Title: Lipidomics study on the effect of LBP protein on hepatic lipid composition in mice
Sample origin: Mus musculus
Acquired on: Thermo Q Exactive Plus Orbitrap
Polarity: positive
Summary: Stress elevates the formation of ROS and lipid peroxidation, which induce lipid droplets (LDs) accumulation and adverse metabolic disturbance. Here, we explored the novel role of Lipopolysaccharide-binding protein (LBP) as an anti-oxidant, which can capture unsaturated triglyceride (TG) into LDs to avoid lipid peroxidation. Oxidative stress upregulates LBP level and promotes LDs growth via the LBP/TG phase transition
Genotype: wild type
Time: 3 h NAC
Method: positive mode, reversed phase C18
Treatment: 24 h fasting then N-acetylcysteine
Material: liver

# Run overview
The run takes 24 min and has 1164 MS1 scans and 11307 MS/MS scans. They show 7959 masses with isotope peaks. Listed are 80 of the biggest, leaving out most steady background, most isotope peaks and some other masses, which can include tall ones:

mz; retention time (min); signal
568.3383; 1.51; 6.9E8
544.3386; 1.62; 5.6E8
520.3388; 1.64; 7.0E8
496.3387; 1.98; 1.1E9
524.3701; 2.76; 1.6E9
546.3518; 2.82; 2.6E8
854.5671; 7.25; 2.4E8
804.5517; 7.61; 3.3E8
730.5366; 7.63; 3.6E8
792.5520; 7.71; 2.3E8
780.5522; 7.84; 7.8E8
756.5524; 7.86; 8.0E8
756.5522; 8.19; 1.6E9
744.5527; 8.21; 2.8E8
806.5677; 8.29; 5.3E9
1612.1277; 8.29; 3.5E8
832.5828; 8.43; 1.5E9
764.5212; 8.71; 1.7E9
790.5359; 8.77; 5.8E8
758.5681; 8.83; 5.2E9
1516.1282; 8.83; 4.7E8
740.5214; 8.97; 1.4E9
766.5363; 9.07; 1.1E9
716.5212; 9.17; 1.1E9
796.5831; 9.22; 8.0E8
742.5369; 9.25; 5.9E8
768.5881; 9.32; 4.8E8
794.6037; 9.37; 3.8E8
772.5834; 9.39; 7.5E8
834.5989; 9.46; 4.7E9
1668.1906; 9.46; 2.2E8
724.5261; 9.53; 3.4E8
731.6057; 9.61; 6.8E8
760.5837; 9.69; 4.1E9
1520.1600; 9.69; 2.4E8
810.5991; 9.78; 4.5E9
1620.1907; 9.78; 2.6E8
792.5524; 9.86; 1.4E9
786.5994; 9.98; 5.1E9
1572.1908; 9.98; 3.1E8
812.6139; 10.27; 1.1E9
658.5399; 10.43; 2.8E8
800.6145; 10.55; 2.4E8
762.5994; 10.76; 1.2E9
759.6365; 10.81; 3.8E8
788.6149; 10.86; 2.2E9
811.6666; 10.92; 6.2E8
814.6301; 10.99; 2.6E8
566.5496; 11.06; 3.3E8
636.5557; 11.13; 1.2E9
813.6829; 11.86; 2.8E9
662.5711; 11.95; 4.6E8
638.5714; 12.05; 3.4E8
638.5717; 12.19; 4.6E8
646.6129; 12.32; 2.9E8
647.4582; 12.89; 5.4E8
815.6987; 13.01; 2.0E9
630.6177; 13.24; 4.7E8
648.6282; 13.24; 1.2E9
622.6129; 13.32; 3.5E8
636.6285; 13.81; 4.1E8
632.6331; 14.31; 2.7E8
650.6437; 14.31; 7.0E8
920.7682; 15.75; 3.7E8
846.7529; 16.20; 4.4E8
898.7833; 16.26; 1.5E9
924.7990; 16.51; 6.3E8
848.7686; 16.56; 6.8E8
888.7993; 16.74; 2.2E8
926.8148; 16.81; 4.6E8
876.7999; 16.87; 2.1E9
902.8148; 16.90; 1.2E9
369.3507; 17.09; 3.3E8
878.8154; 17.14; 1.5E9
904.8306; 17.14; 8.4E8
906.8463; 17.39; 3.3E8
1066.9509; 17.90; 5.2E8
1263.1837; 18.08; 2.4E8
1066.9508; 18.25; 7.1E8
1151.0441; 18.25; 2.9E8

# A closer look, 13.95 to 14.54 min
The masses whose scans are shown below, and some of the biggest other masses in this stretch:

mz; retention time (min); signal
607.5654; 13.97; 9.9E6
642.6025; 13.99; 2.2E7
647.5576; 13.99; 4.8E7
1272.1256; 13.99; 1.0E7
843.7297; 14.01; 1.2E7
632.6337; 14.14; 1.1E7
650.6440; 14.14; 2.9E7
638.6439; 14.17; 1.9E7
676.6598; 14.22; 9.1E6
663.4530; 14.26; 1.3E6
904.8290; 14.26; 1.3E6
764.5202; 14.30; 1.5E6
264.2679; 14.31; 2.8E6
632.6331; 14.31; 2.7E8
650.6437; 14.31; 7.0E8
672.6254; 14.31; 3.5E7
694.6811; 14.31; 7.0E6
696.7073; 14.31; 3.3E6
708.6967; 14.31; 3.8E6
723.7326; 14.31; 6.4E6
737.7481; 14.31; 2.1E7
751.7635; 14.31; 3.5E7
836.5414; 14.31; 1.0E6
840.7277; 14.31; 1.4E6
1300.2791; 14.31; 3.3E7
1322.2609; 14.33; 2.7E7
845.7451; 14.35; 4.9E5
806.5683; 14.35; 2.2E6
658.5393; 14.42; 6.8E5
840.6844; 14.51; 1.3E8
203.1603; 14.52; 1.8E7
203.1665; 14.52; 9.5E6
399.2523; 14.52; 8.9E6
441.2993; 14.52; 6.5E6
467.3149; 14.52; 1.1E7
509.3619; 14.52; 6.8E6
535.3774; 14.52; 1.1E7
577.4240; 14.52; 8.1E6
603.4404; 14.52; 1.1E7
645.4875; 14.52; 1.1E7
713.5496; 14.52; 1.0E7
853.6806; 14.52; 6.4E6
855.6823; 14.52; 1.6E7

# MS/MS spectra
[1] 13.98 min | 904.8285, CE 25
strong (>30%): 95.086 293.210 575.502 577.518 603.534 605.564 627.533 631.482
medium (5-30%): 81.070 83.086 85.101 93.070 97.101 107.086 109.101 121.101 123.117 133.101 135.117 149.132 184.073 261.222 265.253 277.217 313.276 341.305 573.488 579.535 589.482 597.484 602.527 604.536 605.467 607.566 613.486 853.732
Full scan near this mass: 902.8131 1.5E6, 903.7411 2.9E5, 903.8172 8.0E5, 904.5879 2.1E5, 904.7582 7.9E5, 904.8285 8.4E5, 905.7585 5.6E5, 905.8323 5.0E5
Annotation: Ion formula probably C57H110NO6+. (p = 0.86) Class: Glycerolipids. The spectrum may be mixed.
Fragment ions:
- 81.070: C6H9+
- 83.086: C6H11+
- 85.101: C6H13+
- 93.070: C7H9+
- 95.086: C7H11+
- 97.101: C7H13+
- 107.086: C8H11+
- 109.101: C8H13+
- 121.101: C9H13+
- 123.117: C9H15+
- 133.101: C10H13+
- 135.117: C10H15+
- 149.132: C11H17+
- 261.222: C18H29O+
- 265.253: C18H33O+
- 277.217: C18H29O2+
- 313.276: C19H37O3+
- 341.305: C21H41O3+
- 575.502: C37H67O4+
- 577.518: C37H69O4+
- 579.535: C37H71O4+
- 603.534: C39H71O4+
- 607.566: C39H75O4+

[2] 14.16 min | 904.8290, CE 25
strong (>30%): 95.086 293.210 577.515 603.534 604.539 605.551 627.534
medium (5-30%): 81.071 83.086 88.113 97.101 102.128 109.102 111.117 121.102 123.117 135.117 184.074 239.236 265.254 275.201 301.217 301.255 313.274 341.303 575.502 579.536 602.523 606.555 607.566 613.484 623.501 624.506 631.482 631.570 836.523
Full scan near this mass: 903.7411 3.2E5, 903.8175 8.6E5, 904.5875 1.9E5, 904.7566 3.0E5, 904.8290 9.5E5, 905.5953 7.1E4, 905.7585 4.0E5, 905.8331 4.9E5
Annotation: triacylglycerol; TG 54:2; C57H106O6; [M+NH4]+. Sum composition; the individual chains are not resolved.
Fragment ions:
- 81.071: C6H9+
- 83.086: C6H11+
- 88.113: C5H14N+
- 95.086: C7H11+
- 97.101: C7H13+
- 102.128: C6H16N+
- 109.102: C8H13+
- 111.117: C8H15+
- 121.102: C9H13+
- 123.117: C9H15+
- 135.117: C10H15+
- 265.254: C18H33O+
- 275.201: C18H27O2+
- 293.210: C18H29O3+
- 301.217: C20H29O2+
- 301.255: C21H33O+
- 313.274: C19H37O3+
- 575.502: C37H67O4+
- 579.536: C37H71O4+
- 603.534: C39H71O4+
- 605.551: C39H73O4+
- 607.566: C39H75O4+
- 631.570: C41H75O4+

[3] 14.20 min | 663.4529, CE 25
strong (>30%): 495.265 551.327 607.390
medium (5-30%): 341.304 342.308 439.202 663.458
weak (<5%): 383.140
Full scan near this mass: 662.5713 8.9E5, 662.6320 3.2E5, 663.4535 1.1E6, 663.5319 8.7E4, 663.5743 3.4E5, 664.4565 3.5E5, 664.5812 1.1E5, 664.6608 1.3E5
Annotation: Tris(2,4-di-tert-butylphenyl)phosphate, C42H63O4P, [M+H]+, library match (level 2). SMILES C(C)(C)(C)c1ccc(OP(=O)(Oc2ccc(C(C)(C)C)cc2C(C)(C)C)Oc2ccc(C(C)(C)C)cc2C(C)(C)C)c(C(C)(C)C)c1.
Fragment ions:
- 383.140: C22H24O4P+
- 439.202: C26H32O4P+
- 495.265: C30H40O4P+
- 551.327: C34H48O4P+
- 607.390: C38H56O4P+ loss of C4H8
- 663.458: C42H64O4P+ (precursor)

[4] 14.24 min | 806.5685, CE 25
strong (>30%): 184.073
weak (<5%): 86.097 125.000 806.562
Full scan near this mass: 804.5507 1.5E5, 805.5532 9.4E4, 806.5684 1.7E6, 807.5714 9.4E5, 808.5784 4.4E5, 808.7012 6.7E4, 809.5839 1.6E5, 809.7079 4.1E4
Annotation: [M+H]+ of PC 38:6, C46H80NO8P. (p = 0.97).
Fragment ions:
- 86.097: C5H12N+
- 184.073: C5H15NO4P+
- 806.562: C46H81NO8P+ (precursor)

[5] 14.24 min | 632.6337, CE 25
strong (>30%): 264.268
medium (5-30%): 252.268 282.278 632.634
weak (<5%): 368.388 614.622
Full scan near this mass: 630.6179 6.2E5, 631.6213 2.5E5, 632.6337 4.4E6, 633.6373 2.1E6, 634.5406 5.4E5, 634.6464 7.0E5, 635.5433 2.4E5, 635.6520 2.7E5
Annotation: The ion is C42H82NO2+. (p = 1.00). Class: Sphingolipids.
Fragment ions:
- 252.268: C17H34N+
- 264.268: C18H34N+
- 282.278: C18H36NO+
- 632.634: C42H82NO2+ (precursor)

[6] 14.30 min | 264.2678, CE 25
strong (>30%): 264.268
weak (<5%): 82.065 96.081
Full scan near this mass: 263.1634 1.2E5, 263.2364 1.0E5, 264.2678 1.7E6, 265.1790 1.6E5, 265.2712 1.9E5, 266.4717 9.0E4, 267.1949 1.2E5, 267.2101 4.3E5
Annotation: The ion is C18H34N+. (p = 1.00).
Fragment ions:
- 82.065: C5H8N+
- 96.081: C6H10N+
- 264.268: C18H34N+ (precursor)

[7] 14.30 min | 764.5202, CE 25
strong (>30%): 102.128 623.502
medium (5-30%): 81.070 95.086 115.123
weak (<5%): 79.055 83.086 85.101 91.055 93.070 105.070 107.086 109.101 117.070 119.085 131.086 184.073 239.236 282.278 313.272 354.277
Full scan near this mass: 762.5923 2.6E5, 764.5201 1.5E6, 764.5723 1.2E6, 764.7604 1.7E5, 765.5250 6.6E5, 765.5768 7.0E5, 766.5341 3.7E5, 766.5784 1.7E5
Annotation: [M+H]+ of PE 38:6, C43H74NO8P (rule-based lipid annotation).
Fragment ions:
- 81.070: C6H9+
- 91.055: C7H7+
- 93.070: C7H9+
- 95.086: C7H11+
- 102.128: C6H16N+

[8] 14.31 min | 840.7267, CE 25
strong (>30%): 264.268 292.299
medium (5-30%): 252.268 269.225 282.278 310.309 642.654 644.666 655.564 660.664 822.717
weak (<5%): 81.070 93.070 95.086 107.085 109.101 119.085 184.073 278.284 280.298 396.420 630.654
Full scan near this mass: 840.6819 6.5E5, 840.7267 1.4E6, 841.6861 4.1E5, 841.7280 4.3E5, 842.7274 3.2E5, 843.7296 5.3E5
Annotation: Lipid: HexCer 44:1;O2 (C50H97NO8, [M+H]+).
Fragment ions:
- 95.086: C7H11+
- 252.268: C17H34N+
- 642.654: C44H84NO+
- 660.664: C44H86NO2+
- 822.717: C50H96NO7+ loss of H2O

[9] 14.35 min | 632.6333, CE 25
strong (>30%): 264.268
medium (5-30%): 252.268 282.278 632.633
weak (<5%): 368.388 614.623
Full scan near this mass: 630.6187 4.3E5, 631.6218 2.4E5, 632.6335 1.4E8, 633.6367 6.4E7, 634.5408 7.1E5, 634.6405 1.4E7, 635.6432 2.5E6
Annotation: The ion is C42H82NO2+. (p = 1.00). Class: Sphingolipids.
Fragment ions:
- 252.268: C17H34N+
- 264.268: C18H34N+
- 282.278: C18H36NO+
- 632.633: C42H82NO2+ (precursor)

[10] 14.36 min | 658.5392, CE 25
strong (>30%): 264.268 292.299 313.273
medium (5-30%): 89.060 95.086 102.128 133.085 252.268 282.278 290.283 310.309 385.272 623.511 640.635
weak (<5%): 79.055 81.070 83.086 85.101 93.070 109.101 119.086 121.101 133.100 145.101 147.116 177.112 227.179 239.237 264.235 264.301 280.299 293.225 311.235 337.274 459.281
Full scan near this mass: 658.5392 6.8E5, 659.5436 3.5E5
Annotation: The ion is C41H72NO5+. (p = 0.97). Class: Glycerolipids.
Fragment ions:
- 81.070: C6H9+
- 95.086: C7H11+
- 109.101: C8H13+
- 264.268: C18H34N+
- 282.278: C18H36NO+
- 292.299: C20H38N+
- 313.273: C19H37O3+

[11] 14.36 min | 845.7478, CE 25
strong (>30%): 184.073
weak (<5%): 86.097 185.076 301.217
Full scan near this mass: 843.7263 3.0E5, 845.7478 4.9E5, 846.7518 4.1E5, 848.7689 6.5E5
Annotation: sphingomyelin; SM 44:0;O2; C49H101N2O6P; [M+H]+.
Fragment ions:
- 184.073: C5H15NO4P+

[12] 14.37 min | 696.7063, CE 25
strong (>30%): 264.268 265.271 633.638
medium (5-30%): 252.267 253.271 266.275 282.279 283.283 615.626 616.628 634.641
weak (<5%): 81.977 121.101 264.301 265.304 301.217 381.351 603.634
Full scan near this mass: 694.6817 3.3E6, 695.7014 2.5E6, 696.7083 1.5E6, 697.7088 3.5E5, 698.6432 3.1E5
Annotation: Ion formula probably C44H91N2O3+. What was isolated is the M+1 isotope of that ion.

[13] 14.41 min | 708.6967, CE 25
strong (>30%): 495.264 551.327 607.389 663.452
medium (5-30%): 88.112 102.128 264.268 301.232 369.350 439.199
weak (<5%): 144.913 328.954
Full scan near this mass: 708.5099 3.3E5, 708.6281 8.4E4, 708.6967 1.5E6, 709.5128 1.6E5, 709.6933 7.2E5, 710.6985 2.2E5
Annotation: Low-mass fragments fit 102.128 C6H16N+, 88.112 C5H14N+. Formula: undetermined. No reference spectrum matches.

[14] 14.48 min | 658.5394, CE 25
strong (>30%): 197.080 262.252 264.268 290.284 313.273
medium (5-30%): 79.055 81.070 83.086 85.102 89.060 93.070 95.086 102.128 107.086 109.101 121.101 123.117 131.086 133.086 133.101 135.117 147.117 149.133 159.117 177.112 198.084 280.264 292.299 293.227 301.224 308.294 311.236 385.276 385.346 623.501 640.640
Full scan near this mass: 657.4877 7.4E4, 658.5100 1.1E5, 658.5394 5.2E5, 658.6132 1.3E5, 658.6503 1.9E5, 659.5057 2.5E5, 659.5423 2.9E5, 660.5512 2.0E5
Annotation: The ion is C41H72NO5+. (p = 0.98).
Fragment ions:
- 79.055: C6H7+
- 81.070: C6H9+
- 83.086: C6H11+
- 85.102: C6H13+
- 93.070: C7H9+
- 95.086: C7H11+
- 107.086: C8H11+
- 109.101: C8H13+
- 121.101: C9H13+
- 123.117: C9H15+
- 131.086: C10H11+
- 133.101: C10H13+
- 135.117: C10H15+
- 147.117: C11H15+
- 149.133: C11H17+
- 159.117: C12H15+
- 197.080: C10H13O4+
- 262.252: C18H32N+
- 264.268: C18H34N+
- 280.264: C18H34NO+
- 290.284: C20H36N+
- 293.227: C22H29+
- 308.294: C20H38NO+
- 313.273: C19H37O3+
- 385.276: C25H37O3+
- 385.346: C27H45O+

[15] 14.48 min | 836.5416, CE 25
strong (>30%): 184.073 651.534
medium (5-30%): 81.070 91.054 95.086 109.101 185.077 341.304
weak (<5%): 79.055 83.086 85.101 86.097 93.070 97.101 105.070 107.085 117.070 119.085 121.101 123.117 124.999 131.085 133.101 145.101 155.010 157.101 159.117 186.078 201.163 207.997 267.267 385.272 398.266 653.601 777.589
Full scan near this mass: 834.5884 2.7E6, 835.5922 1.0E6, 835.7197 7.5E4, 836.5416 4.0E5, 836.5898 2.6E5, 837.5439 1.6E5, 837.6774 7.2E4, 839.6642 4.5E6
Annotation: PS 40:6, C46H78NO10P, [M+H]+; phosphatidylserine by its class-specific fragments.
Fragment ions:
- 81.070: C6H9+
- 91.054: C7H7+
- 93.070: C7H9+
- 95.086: C7H11+
- 109.101: C8H13+

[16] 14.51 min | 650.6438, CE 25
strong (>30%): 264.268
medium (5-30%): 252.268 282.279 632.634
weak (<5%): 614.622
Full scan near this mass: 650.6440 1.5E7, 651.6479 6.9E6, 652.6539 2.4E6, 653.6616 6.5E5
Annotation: ceramide; Cer 18:1;O2/24:0; C42H83NO3; [M+H]+. Double-bond positions are not determined.
Fragment ions:
- 252.268: C17H34N+
- 264.268: C18H34N+
- 282.279: C18H36NO+
- 614.622: C42H80NO+ loss of 2 H2O
- 632.634: C42H82NO2+ loss of H2O

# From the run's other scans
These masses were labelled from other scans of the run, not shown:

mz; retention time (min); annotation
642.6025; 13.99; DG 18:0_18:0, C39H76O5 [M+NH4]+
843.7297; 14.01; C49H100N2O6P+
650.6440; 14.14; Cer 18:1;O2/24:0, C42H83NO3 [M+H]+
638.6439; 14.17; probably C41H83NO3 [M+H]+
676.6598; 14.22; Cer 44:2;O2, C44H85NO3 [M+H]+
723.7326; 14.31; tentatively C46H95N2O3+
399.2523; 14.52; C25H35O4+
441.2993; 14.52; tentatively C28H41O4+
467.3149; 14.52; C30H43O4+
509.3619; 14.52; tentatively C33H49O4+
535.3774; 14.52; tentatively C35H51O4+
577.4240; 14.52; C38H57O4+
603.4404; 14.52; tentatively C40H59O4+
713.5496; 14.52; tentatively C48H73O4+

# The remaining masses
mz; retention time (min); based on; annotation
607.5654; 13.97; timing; probably [M+H-H2O]+ of the molecule that gives 642.6025 (DG 18:0_18:0)
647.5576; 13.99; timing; probably [M+Na]+ of the molecule that gives 642.6025 (DG 18:0_18:0)
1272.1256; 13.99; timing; probably [2M+Na]+ of the molecule that gives 642.6025 (DG 18:0_18:0)
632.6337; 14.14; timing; probably [M+H-H2O]+ of the molecule that gives 650.6440 (Cer 18:1;O2/24:0)
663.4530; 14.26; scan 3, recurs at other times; putatively Tris(2,4-di-tert-butylphenyl)phosphate, C42H63O4P [M+H]+, usually a lab contaminant (perhaps background, or a peak's tail)
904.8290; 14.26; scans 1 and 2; TG 54:2, C57H106O6 [M+NH4]+
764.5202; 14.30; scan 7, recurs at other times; PE 38:6, C43H74NO8P [M+H]+ (perhaps background, or a peak's tail)
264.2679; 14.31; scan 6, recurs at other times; C18H34N+ (perhaps background, or a peak's tail)
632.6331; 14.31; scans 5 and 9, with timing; probably [M+H-H2O]+ of the molecule that gives 650.6437 (Cer 18:1;O2/24:0)
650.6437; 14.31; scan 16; Cer 18:1;O2/24:0, C42H83NO3 [M+H]+
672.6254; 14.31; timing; probably [M+Na]+ of the molecule that gives 650.6437 (Cer 18:1;O2/24:0)
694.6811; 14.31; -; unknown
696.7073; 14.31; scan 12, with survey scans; probably an isotope peak of 695.7040
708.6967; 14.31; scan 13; unknown
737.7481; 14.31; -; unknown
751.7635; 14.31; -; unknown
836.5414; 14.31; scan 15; PS 40:6, C46H78NO10P [M+H]+
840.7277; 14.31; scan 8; HexCer 44:1;O2, C50H97NO8 [M+H]+
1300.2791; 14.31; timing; probably [2M+H]+ of the molecule that gives 650.6437 (Cer 18:1;O2/24:0)
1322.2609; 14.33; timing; probably [2M+Na]+ of the molecule that gives 650.6437 (Cer 18:1;O2/24:0)
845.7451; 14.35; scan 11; SM 44:0;O2, C49H101N2O6P [M+H]+
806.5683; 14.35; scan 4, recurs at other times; PC 38:6, C46H80NO8P [M+H]+ (perhaps background, or a peak's tail)
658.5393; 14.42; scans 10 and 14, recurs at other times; C41H72NO5+ (perhaps background, or a peak's tail)
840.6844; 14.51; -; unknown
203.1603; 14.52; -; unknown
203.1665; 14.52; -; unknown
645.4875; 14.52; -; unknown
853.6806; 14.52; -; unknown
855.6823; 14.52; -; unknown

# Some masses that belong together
- At 13.99 min, 4 masses probably come from one molecule, DG 18:0_18:0 (C39H76O5): 642.6025 [M+NH4]+, 647.5576 [M+Na]+, 607.5654 [M+H-H2O]+ and 1272.1256 [2M+Na]+.
- At 14.14 min, 2 masses probably come from one molecule, Cer 18:1;O2/24:0 (C42H83NO3): 650.6440 [M+H]+ and 632.6337 [M+H-H2O]+.
- At 14.31 min, 5 masses probably come from one molecule, Cer 18:1;O2/24:0 (C42H83NO3): 650.6437 [M+H]+, 672.6254 [M+Na]+, 632.6331 [M+H-H2O]+, 1300.2791 [2M+H]+ and 1322.2609 [2M+Na]+.